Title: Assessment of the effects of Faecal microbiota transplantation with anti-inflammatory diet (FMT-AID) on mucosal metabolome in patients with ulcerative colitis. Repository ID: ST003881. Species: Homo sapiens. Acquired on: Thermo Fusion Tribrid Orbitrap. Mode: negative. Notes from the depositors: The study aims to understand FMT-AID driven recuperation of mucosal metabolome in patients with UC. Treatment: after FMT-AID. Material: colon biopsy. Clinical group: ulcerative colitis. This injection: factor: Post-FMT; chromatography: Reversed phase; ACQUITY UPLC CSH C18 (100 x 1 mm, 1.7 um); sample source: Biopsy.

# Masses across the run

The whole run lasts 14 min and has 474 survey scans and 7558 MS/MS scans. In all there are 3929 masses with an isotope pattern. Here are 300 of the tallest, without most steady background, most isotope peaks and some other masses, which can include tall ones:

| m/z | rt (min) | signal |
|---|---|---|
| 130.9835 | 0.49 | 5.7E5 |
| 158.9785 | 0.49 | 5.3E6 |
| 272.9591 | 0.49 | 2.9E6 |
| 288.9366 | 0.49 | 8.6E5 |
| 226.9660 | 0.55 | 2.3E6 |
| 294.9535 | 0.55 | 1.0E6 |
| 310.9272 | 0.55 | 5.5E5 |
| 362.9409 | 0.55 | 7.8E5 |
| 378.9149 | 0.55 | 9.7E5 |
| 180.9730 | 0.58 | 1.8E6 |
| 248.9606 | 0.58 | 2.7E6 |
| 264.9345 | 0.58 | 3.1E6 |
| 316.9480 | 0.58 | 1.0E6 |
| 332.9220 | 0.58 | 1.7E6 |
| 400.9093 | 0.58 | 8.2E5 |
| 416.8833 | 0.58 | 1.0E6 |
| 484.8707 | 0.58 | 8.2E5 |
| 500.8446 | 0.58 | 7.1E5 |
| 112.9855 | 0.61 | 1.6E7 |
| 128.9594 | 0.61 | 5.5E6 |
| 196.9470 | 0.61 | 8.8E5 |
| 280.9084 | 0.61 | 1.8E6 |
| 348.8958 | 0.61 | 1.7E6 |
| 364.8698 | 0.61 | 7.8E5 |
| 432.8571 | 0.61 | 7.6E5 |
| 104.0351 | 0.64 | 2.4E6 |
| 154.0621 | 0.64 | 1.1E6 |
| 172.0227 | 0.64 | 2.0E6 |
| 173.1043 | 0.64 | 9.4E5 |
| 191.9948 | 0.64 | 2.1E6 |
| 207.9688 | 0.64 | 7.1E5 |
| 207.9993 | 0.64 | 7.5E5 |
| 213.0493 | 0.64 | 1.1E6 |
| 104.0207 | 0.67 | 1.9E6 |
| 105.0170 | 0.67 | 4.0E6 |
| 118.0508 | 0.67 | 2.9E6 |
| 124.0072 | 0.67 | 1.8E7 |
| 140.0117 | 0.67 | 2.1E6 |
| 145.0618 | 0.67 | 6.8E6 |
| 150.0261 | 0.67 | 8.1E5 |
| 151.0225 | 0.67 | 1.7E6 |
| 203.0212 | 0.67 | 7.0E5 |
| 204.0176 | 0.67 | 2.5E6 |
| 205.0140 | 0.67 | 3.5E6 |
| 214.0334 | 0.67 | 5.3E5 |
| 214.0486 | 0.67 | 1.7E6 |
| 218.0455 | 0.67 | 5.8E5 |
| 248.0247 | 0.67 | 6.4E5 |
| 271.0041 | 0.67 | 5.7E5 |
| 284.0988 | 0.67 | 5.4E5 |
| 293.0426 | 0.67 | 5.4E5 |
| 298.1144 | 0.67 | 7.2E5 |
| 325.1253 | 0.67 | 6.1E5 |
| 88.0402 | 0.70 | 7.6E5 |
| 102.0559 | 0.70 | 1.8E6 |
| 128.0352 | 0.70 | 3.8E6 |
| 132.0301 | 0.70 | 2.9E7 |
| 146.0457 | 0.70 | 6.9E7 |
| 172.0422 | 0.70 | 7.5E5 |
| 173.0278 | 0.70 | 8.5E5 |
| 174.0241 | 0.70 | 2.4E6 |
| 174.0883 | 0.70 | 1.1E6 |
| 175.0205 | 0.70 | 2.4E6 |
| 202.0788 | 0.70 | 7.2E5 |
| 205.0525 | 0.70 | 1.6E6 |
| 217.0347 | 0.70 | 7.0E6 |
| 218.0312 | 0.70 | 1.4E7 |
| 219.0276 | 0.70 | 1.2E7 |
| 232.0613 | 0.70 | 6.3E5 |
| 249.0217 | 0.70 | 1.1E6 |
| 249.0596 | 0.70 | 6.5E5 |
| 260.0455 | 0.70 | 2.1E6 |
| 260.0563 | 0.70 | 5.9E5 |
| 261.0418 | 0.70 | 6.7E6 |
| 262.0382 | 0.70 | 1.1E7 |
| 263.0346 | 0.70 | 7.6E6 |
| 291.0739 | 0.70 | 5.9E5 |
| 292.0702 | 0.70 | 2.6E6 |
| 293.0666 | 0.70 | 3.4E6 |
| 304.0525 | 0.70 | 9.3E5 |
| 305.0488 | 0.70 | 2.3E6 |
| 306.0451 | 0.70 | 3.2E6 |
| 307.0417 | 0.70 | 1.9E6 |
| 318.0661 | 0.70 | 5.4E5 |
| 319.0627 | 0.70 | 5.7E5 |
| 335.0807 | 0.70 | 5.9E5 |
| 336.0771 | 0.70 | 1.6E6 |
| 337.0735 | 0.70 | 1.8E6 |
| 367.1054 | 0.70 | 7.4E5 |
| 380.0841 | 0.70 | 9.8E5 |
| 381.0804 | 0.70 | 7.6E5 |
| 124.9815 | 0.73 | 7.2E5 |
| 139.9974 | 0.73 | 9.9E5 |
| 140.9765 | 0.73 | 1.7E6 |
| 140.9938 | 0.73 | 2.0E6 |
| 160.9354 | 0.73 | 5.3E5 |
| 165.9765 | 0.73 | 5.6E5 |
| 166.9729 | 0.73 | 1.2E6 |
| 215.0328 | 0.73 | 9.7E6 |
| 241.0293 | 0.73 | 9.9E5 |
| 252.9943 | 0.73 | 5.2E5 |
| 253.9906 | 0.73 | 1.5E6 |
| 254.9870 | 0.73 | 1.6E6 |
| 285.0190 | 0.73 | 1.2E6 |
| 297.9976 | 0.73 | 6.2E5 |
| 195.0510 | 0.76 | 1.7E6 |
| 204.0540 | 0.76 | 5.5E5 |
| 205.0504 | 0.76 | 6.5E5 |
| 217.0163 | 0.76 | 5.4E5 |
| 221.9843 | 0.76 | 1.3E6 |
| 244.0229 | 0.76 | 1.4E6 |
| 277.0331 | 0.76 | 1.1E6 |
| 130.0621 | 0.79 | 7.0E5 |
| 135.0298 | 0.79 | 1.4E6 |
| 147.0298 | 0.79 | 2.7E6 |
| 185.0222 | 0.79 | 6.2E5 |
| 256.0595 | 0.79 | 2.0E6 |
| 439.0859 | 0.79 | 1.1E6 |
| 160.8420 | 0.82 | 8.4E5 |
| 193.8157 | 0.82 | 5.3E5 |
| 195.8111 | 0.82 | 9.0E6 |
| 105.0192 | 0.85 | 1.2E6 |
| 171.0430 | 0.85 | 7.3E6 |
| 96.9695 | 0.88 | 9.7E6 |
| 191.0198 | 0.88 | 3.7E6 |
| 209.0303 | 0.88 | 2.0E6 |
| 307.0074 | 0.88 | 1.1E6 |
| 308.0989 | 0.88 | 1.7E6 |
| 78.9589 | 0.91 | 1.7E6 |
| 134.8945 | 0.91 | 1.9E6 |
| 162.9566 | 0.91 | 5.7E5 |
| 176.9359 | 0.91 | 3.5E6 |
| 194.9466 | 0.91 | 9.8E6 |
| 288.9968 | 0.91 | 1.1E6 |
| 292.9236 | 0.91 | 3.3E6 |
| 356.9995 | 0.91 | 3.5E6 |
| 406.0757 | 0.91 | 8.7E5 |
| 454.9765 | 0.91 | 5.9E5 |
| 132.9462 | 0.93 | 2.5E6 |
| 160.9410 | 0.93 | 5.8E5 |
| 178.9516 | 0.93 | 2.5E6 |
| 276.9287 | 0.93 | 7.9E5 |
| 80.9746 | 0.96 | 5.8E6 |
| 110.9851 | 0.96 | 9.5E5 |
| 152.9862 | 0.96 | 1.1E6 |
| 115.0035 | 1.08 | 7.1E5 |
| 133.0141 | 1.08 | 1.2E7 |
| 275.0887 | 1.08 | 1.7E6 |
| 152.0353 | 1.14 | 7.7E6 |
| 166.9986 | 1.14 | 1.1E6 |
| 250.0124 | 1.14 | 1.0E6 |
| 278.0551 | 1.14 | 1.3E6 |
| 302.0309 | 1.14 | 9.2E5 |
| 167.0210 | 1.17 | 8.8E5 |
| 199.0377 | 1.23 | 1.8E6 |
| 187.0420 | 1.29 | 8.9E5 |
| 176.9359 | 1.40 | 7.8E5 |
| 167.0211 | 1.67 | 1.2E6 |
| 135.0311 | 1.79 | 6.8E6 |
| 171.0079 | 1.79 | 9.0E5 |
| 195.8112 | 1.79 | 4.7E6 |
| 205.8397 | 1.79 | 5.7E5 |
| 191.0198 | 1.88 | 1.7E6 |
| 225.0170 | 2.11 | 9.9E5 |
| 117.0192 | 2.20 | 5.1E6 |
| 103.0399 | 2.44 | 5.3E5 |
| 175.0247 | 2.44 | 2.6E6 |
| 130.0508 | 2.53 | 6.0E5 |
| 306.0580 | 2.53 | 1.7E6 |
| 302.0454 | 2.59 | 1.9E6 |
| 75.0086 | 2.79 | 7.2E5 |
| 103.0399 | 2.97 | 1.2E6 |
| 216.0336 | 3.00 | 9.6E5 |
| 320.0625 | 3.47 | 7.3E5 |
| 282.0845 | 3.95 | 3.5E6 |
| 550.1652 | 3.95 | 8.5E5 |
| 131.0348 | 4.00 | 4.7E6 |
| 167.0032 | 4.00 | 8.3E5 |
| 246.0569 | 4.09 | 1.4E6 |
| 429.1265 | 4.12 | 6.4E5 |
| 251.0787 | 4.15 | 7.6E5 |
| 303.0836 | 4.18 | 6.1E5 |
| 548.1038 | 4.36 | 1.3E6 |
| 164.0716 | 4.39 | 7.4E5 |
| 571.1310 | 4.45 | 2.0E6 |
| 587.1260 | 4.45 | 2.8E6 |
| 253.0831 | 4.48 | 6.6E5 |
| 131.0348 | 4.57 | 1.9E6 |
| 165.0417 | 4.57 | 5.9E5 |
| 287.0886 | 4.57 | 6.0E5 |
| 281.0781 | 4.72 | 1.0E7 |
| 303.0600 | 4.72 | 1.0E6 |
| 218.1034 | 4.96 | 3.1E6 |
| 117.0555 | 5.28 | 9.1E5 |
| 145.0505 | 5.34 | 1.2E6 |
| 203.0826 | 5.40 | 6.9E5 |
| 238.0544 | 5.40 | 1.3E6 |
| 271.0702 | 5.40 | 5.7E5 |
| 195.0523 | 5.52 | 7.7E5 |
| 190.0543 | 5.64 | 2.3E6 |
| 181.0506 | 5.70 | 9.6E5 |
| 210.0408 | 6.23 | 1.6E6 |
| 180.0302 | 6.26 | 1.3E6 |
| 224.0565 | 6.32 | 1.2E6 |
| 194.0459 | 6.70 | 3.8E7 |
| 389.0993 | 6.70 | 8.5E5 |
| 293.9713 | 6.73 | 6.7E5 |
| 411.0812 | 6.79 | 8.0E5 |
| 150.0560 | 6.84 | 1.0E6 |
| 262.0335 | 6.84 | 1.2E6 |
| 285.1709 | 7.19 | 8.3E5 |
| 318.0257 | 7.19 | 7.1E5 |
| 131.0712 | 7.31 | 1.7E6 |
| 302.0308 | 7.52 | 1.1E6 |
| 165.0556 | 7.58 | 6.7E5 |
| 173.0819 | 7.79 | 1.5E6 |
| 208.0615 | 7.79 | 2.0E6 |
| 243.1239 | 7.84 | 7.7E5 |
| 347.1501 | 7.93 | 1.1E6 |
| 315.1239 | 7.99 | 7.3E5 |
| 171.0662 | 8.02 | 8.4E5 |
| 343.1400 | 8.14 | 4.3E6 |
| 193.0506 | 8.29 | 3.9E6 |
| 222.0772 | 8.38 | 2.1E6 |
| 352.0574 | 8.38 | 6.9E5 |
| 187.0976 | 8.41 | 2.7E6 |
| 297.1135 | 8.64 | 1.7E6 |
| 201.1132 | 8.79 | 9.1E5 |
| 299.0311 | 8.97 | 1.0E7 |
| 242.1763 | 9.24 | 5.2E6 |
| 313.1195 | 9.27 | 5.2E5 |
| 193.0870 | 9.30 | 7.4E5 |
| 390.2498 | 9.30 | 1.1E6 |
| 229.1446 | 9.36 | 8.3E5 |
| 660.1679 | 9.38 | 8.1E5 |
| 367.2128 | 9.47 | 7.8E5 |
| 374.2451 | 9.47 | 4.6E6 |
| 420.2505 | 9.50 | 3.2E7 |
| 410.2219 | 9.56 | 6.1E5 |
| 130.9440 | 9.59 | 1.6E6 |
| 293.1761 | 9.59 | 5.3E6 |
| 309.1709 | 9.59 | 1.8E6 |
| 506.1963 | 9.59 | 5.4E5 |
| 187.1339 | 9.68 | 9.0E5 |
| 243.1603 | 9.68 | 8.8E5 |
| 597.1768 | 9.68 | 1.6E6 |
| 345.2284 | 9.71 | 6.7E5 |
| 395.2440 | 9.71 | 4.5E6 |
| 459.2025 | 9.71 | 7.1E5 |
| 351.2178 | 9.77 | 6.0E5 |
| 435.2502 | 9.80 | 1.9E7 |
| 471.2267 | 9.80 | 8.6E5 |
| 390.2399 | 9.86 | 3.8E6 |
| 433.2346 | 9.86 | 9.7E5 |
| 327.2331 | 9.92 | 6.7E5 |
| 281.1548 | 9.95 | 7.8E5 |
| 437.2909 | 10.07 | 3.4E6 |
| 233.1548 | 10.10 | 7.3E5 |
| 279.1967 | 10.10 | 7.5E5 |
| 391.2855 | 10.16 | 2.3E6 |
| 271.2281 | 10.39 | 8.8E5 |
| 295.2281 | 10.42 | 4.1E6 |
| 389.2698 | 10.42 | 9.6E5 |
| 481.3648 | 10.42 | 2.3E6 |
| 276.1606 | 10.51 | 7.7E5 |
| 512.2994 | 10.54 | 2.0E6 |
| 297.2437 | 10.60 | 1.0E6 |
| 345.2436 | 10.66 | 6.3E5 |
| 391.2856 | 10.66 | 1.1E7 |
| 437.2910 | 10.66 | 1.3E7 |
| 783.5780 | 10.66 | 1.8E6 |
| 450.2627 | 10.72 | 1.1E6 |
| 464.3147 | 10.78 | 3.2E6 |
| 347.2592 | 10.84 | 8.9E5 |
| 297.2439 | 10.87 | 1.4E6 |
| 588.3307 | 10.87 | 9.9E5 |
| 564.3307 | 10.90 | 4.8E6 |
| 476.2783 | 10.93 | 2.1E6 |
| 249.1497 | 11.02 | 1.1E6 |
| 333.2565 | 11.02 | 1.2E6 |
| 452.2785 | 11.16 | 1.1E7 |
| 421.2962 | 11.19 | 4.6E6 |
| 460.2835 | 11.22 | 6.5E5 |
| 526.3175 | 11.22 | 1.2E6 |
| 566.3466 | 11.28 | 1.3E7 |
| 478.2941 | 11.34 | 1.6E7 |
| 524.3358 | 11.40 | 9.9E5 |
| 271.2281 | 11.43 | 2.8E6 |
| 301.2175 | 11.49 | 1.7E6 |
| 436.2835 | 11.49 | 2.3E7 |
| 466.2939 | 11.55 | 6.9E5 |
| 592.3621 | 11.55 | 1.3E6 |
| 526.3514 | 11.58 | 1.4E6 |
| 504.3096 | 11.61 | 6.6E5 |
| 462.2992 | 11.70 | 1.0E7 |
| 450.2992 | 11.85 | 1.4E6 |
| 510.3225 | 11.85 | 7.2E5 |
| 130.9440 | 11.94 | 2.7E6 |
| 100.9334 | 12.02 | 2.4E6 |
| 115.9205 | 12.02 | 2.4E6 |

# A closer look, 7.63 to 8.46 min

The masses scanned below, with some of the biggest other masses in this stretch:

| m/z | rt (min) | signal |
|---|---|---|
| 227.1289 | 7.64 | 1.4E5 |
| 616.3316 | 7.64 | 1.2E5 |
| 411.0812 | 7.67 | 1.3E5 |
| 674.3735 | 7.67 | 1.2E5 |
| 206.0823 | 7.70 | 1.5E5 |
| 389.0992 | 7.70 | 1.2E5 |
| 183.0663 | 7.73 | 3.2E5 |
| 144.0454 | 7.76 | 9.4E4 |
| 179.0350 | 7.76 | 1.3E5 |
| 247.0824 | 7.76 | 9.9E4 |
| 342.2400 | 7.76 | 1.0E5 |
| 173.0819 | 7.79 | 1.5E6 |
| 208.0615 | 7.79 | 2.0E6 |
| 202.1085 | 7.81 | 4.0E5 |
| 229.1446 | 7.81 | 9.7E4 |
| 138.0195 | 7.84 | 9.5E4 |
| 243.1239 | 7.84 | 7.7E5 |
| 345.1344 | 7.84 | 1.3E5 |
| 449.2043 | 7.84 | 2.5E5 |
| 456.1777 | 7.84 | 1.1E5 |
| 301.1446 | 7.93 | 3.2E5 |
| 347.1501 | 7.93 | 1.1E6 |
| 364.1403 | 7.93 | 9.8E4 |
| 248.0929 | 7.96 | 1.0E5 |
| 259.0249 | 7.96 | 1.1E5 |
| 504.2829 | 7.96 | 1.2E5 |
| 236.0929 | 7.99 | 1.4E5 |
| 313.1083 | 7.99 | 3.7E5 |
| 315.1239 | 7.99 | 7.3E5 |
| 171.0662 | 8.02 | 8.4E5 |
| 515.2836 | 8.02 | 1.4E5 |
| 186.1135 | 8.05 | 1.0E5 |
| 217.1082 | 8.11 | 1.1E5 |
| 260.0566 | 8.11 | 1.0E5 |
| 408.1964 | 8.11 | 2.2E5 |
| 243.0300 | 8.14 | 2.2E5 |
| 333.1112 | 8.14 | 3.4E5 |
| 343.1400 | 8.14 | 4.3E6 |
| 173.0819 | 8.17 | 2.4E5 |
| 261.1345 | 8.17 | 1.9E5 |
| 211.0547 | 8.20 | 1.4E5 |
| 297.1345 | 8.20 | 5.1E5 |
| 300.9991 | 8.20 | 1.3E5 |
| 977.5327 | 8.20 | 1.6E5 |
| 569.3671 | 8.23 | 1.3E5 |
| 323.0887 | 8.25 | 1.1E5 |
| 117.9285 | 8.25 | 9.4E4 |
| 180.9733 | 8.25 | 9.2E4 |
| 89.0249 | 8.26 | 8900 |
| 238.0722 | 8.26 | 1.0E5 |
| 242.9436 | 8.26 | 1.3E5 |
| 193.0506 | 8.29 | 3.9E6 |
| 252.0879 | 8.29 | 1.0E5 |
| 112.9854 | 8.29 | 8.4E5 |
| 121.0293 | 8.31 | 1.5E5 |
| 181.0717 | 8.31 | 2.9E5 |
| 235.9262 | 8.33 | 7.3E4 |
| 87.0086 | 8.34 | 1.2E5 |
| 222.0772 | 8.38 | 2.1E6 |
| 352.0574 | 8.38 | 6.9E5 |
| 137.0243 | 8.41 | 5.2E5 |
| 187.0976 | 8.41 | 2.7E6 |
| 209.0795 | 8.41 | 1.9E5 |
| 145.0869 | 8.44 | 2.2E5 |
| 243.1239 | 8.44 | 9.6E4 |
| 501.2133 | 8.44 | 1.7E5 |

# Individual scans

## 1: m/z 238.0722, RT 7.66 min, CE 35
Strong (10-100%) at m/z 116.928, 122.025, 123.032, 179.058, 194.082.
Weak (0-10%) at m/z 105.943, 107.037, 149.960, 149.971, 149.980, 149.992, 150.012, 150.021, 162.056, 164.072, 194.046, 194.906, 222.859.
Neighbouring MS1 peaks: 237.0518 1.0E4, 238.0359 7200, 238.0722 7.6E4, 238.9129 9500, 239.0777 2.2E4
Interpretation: Composition C11H12NO5-; not identified further.
Peaks:
122.025: C6H4NO2-
123.032: C6H5NO2-•
162.056: C9H8NO2-
164.072: C9H10NO2-
179.058: C9H9NO3-•
194.046: C9H8NO4-
194.082: C10H12NO3-

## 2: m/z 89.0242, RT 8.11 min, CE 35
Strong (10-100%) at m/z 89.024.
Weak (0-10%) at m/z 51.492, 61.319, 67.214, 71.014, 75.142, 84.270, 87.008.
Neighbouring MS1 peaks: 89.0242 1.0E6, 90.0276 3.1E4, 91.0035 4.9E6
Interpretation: C3H5O3-; most likely C3H6O3 as [M-H]-. No structure assigned.

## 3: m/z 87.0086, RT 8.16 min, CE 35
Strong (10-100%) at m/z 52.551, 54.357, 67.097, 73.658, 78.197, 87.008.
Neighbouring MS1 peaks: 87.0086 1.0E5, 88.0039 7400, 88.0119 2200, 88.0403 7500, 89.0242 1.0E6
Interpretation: Composition C3H3O3-; not identified further. Possibly formed in the source. Some main peaks are unassigned, so the spectrum may be mixed.

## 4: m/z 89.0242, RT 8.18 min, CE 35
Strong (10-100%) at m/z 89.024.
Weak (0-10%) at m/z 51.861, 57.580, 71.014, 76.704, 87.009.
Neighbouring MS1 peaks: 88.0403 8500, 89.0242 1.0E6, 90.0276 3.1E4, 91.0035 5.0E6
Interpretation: C3H5O3-; most likely C3H6O3 as [M-H]-. No structure assigned.

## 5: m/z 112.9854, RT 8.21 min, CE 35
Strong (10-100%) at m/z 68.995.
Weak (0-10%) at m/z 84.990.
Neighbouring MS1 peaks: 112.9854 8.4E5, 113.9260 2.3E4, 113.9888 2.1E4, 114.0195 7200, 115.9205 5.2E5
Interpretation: Likely Trifluoroacetic acid, O=C(O)C(F)(F)F (C2HF3O2, [M-H]-).
Chance of each structure for C2HF3O2 [M-H]-:
Trifluoroacetic acid, O=C(O)C(F)(F)F (81%)
other (19%)
Peaks:
68.995: CF3-
84.990: CF3O-

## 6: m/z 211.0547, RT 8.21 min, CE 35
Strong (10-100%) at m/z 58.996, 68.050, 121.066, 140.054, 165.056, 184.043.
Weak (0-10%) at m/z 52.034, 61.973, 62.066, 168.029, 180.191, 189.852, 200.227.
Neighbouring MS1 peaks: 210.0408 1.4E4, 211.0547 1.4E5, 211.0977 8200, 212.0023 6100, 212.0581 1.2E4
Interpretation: C9H11N2O2S-; most likely C9H12N2O2S as [M-H]-. No structure assigned. Likely class: Carboxylic acids and derivatives.
Peaks:
58.996: C2H3S-
68.050: C4H6N-
121.066: C8H9O-
140.054: C7H10NS-
184.043: C8H10NO2S-

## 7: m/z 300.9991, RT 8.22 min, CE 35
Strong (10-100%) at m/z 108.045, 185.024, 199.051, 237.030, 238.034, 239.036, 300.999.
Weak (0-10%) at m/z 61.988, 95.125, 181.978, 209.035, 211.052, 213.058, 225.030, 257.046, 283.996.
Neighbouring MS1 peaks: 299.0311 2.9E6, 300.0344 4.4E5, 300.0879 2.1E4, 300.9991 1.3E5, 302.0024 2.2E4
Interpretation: Ion formula probably C9H8F3O6S-. This ion alone may not settle the call.

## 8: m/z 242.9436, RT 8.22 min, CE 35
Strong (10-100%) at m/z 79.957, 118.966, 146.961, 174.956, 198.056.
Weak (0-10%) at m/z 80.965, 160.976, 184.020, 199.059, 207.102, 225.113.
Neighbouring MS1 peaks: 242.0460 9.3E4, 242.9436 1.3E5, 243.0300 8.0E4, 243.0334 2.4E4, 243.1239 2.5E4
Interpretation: Reads as inorganic or metal-containing ion. This scan alone may not settle the call. The spectrum may be mixed.

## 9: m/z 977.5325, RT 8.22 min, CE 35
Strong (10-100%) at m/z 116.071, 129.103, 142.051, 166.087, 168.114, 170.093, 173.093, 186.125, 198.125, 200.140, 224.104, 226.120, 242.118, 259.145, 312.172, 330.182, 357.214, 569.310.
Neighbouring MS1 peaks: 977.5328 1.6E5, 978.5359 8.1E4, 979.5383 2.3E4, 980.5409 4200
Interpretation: Not annotated.

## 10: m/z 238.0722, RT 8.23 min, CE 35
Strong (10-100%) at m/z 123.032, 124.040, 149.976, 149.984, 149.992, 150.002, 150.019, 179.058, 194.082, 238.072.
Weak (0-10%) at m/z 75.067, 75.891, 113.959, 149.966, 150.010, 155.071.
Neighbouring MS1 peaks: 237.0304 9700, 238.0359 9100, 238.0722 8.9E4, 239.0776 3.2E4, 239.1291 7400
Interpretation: Neutral losses: CO2 to 194.082.

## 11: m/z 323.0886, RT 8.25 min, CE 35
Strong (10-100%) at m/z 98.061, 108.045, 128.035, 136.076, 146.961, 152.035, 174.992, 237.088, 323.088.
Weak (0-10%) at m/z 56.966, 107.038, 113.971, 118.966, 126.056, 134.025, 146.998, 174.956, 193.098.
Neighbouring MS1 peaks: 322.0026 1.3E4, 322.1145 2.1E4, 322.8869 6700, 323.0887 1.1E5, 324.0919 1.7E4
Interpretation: C14H15N2O7-; most likely C14H16N2O7 as [M-H]-. No structure assigned. This scan alone may not settle the call.
Chance of each structure for C14H16N2O7 [M-H]-:
CC(=O)NC(CCC(=O)Nc1ccc(O)c(C(=O)O)c1)C(=O)O (in silico) (10%)
other (90%)
Peaks:
98.061: C5H8NO-
108.045: C6H6NO-
126.056: C6H8NO2-
128.035: C5H6NO3-
134.025: C7H4NO2-
136.076: C8H10NO-
152.035: C7H6NO3-
193.098: C10H13N2O2-
237.088: C11H13N2O4-
323.088: precursor

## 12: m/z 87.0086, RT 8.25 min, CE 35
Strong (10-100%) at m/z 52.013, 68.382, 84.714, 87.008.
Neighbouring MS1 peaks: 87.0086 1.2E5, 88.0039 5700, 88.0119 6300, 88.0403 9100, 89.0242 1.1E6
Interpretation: Composition C3H3O3-; not identified further. Possibly formed in the source. Some main peaks are unassigned, so the spectrum may be mixed.

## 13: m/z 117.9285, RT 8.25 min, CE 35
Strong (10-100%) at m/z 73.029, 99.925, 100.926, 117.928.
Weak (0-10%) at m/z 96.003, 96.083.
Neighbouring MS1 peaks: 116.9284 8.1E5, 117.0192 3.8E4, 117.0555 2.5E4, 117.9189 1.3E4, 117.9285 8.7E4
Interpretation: Reads as inorganic or metal-containing ion.

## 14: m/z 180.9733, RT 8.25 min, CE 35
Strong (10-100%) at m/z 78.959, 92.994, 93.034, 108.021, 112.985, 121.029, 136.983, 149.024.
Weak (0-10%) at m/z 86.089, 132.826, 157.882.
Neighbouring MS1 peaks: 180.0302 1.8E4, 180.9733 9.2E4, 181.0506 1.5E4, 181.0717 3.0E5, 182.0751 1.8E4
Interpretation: Ion formula probably C3HF3NaO4-. This ion alone may not settle the call. The spectrum may be mixed.
Peaks:
112.985: C2F3O2-
136.983: C2HF3NaO2-

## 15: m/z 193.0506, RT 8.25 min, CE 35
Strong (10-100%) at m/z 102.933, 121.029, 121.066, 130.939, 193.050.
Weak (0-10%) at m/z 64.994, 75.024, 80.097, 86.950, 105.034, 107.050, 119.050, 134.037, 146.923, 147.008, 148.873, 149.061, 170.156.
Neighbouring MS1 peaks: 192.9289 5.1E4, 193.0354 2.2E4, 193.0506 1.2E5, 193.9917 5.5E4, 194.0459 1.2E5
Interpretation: Ion formula probably C10H9O4-.
Chance of each structure for C10H10O4 [M-H]-:
Monoethyl phthalate, CCOC(=O)c1ccccc1C(=O)O (16%)
other (84%)
Peaks:
107.050: C7H7O-
119.050: C8H7O-
121.029: C7H5O2-
121.066: C8H9O-
149.061: C9H9O2-
193.050: precursor

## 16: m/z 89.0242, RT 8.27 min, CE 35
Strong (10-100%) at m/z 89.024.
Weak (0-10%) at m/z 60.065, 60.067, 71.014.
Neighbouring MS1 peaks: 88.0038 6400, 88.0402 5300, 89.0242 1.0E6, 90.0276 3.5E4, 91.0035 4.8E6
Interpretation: Ion formula probably C3H5O3-.
Chance of each structure for C3H6O3 [M-H]-:
Dihydroxyacetone, O=C(CO)CO (28%)
other (72%)
Peaks:
71.014: C3H3O2-
89.024: precursor

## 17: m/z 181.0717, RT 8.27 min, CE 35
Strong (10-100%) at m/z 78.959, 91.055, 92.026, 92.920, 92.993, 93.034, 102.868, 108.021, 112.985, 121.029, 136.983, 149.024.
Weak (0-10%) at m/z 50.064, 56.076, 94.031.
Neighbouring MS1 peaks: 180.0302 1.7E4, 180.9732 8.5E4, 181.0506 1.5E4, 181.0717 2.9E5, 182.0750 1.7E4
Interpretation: Ion formula probably C6H13O6-. Some main peaks are unassigned, so the spectrum may be mixed.

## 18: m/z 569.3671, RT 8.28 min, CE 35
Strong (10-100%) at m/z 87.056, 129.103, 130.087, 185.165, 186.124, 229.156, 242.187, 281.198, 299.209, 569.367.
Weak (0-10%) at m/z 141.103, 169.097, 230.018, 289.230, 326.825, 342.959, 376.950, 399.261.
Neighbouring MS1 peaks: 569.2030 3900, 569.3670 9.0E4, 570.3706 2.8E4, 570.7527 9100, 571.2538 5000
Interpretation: C27H49N6O7-; most likely C27H50N6O7 as [M-H]-. No structure assigned.
Peaks:
87.056: C3H7N2O-
129.103: C6H13N2O-
130.087: C6H12NO2-
141.103: C7H13N2O-
169.097: C8H13N2O2-
185.165: C10H21N2O-
186.124: C8H16N3O2-
229.156: C11H21N2O3-
230.018: C7H6N2O7-•
242.187: C12H24N3O2-
281.198: C14H25N4O2-
299.209: C14H27N4O3-
399.261: C19H35N4O5-
569.367: precursor

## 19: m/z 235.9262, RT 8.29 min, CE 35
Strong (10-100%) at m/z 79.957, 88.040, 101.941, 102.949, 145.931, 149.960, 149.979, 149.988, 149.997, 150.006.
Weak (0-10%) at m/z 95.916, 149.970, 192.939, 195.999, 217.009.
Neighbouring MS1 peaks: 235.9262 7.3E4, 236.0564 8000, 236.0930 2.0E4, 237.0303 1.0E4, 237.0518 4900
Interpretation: Reads as inorganic or metal-containing ion.

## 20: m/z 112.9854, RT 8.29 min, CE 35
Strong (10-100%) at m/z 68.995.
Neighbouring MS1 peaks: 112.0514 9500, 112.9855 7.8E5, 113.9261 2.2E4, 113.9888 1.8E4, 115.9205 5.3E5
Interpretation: Tentatively Trifluoroacetic acid, O=C(O)C(F)(F)F (C2HF3O2, [M-H]-).
Chance of each structure for C2HF3O2 [M-H]-:
Trifluoroacetic acid, O=C(O)C(F)(F)F (60%)
other (40%)
Peaks:
68.995: CF3-

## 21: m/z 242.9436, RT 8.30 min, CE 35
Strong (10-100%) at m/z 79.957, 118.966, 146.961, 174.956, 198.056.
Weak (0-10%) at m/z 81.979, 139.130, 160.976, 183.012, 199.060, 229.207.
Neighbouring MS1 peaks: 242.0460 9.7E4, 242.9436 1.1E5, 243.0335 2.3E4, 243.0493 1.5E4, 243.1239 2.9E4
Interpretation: Reads as inorganic or metal-containing ion. This scan alone may not settle the call.

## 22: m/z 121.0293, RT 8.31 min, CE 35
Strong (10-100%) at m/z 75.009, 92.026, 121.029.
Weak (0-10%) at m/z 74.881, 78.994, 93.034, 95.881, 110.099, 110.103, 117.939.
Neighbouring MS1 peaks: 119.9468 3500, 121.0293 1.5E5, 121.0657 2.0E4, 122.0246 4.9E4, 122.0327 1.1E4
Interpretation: Composition C7H5O2-; not identified further. This scan alone may not settle the call.

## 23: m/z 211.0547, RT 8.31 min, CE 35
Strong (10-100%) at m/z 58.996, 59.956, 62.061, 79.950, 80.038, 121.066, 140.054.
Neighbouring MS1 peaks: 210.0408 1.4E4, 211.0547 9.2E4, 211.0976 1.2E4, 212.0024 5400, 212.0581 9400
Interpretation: Composition C9H11N2O2S-; not identified further. This scan alone may not settle the call.
Peaks:
58.996: C2H3S-
80.038: C4H4N2-•
121.066: C8H9O-
140.054: C7H10NS-

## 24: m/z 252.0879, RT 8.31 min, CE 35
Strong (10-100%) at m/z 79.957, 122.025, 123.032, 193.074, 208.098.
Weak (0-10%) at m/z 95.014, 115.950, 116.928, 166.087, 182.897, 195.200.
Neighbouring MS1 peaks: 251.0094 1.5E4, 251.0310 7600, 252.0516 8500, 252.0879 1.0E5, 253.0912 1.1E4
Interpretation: Composition C12H14NO5-; not identified further.
Peaks:
122.025: C6H4NO2-
123.032: C6H5NO2-•
166.087: C9H12NO2-
193.074: C10H11NO3-•
208.098: C11H14NO3-

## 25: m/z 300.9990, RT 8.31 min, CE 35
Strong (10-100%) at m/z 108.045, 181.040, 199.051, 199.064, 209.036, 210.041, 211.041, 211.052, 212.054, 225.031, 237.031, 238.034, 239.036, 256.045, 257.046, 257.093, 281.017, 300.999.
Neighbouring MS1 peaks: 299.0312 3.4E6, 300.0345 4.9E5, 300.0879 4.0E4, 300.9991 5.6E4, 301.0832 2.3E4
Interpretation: No annotation. The spectrum may be mixed.

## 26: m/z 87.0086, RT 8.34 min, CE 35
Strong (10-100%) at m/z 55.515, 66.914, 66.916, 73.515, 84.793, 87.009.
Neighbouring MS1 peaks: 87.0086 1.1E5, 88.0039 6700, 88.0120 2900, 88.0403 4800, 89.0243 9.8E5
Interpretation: Composition C3H3O3-; not identified further. Possibly formed in the source. Some main peaks are unassigned, so the spectrum may be mixed.

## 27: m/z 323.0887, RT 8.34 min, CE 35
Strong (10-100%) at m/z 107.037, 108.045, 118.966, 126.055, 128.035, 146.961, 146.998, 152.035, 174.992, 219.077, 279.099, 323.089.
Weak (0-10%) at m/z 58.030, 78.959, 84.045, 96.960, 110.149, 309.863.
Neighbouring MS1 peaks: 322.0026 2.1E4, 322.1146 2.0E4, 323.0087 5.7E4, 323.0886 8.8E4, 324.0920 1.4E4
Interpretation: Neutral losses: CO2 to 279.099.

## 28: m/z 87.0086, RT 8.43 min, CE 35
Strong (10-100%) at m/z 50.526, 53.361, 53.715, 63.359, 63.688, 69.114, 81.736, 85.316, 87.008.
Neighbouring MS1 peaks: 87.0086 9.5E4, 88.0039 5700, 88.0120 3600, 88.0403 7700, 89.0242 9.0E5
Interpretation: Composition C3H3O3-; not identified further. Possibly formed in the source. Some main peaks are unassigned, so the spectrum may be mixed.

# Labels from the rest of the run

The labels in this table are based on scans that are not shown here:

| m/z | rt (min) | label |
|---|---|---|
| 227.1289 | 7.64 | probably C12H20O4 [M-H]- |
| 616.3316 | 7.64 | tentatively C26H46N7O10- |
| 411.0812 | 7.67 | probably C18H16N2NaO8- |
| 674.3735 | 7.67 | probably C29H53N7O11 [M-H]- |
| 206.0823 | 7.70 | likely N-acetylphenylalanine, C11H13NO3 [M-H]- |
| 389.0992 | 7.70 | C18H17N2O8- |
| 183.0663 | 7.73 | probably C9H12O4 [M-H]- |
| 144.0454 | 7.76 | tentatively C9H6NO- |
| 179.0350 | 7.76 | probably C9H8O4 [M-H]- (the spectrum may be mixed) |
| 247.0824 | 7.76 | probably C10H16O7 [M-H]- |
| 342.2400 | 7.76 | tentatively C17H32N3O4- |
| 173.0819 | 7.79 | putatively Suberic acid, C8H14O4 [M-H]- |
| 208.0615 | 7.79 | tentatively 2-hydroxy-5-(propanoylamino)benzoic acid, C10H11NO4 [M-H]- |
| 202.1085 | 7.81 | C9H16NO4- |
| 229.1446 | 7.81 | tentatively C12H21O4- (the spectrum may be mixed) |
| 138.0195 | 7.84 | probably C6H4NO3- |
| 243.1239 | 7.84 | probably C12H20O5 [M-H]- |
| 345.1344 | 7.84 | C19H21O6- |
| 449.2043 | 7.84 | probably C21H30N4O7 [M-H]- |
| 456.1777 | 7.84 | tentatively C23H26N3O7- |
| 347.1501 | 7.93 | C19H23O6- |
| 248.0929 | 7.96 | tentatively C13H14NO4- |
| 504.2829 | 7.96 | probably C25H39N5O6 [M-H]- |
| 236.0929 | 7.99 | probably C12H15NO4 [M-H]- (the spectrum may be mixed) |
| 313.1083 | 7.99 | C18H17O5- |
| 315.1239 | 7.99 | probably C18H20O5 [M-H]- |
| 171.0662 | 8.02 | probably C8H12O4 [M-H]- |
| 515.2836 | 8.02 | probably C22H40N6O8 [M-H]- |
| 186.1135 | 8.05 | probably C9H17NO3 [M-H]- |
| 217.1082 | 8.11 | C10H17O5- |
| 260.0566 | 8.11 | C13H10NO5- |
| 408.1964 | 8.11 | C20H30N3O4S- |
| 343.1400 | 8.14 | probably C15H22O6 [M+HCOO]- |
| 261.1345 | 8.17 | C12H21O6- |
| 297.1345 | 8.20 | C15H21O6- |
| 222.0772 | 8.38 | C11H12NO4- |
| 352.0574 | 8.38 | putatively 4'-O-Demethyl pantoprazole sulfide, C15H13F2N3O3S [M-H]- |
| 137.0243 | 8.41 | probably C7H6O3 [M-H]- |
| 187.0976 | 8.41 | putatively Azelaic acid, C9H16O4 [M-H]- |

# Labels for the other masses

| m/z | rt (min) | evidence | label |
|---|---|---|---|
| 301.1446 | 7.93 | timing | probably [M-H]- of the molecule that gives 347.1501 (C18H22O4) |
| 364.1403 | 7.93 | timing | probably [M+NO3]- of the molecule that gives 347.1501 (C18H22O4) |
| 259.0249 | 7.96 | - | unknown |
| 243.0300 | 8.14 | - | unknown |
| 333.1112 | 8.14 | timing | probably [M+Cl]- of the molecule that gives 343.1400 (C15H22O6) |
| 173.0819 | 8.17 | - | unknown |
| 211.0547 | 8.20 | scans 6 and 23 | probably C9H12N2O2S [M-H]- |
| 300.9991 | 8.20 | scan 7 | tentatively C9H8F3O6S- |
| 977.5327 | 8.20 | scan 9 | unknown |
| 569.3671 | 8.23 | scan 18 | probably C27H50N6O7 [M-H]- |
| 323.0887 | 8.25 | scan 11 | probably C14H16N2O7 [M-H]- |
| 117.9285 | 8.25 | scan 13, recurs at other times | probably an inorganic or metal-containing ion (perhaps background, or a peak's tail) |
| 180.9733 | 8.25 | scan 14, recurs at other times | tentatively C3HF3NaO4- (the spectrum may be mixed) (perhaps background, or a peak's tail) |
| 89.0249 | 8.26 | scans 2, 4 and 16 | probably C3H6O3 [M-H]- |
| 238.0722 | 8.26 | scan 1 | C11H12NO5- |
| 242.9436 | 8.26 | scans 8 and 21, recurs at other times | probably an inorganic or metal-containing ion (perhaps background, or a peak's tail) |
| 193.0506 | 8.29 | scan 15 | tentatively C10H9O4- |
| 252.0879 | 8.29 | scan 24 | C12H14NO5- |
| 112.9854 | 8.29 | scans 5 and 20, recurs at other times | likely Trifluoroacetic acid, C2HF3O2 [M-H]-, usually a lab contaminant (perhaps background, or a peak's tail) |
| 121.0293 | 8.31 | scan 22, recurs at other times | probably C7H5O2- (perhaps background, or a peak's tail) |
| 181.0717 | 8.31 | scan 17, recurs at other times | tentatively C6H13O6- (the spectrum may be mixed) (perhaps background, or a peak's tail) |
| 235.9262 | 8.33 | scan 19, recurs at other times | probably an inorganic or metal-containing ion (perhaps background, or a peak's tail) |
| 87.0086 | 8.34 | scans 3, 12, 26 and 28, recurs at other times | probably C3H3O3- (the spectrum may be mixed) (perhaps background, or a peak's tail) |
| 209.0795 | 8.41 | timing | probably [M+Na-2H]- of the molecule that gives 187.0976 (putatively Azelaic acid) |
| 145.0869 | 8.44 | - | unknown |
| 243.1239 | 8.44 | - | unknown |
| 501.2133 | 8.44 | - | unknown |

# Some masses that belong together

- At 7.93 min, 3 masses probably come from one molecule, C18H22O4: 347.1501 [M+HCOO]-, 301.1446 [M-H]- and 364.1403 [M+NO3]-.
- At 8.14 min, 2 masses probably come from one molecule, C15H22O6: 343.1400 [M+HCOO]- and 333.1112 [M+Cl]-.
- At 8.41 min, 2 masses probably come from one molecule, putatively Azelaic acid (C9H16O4): 187.0976 [M-H]- and 209.0795 [M+Na-2H]-.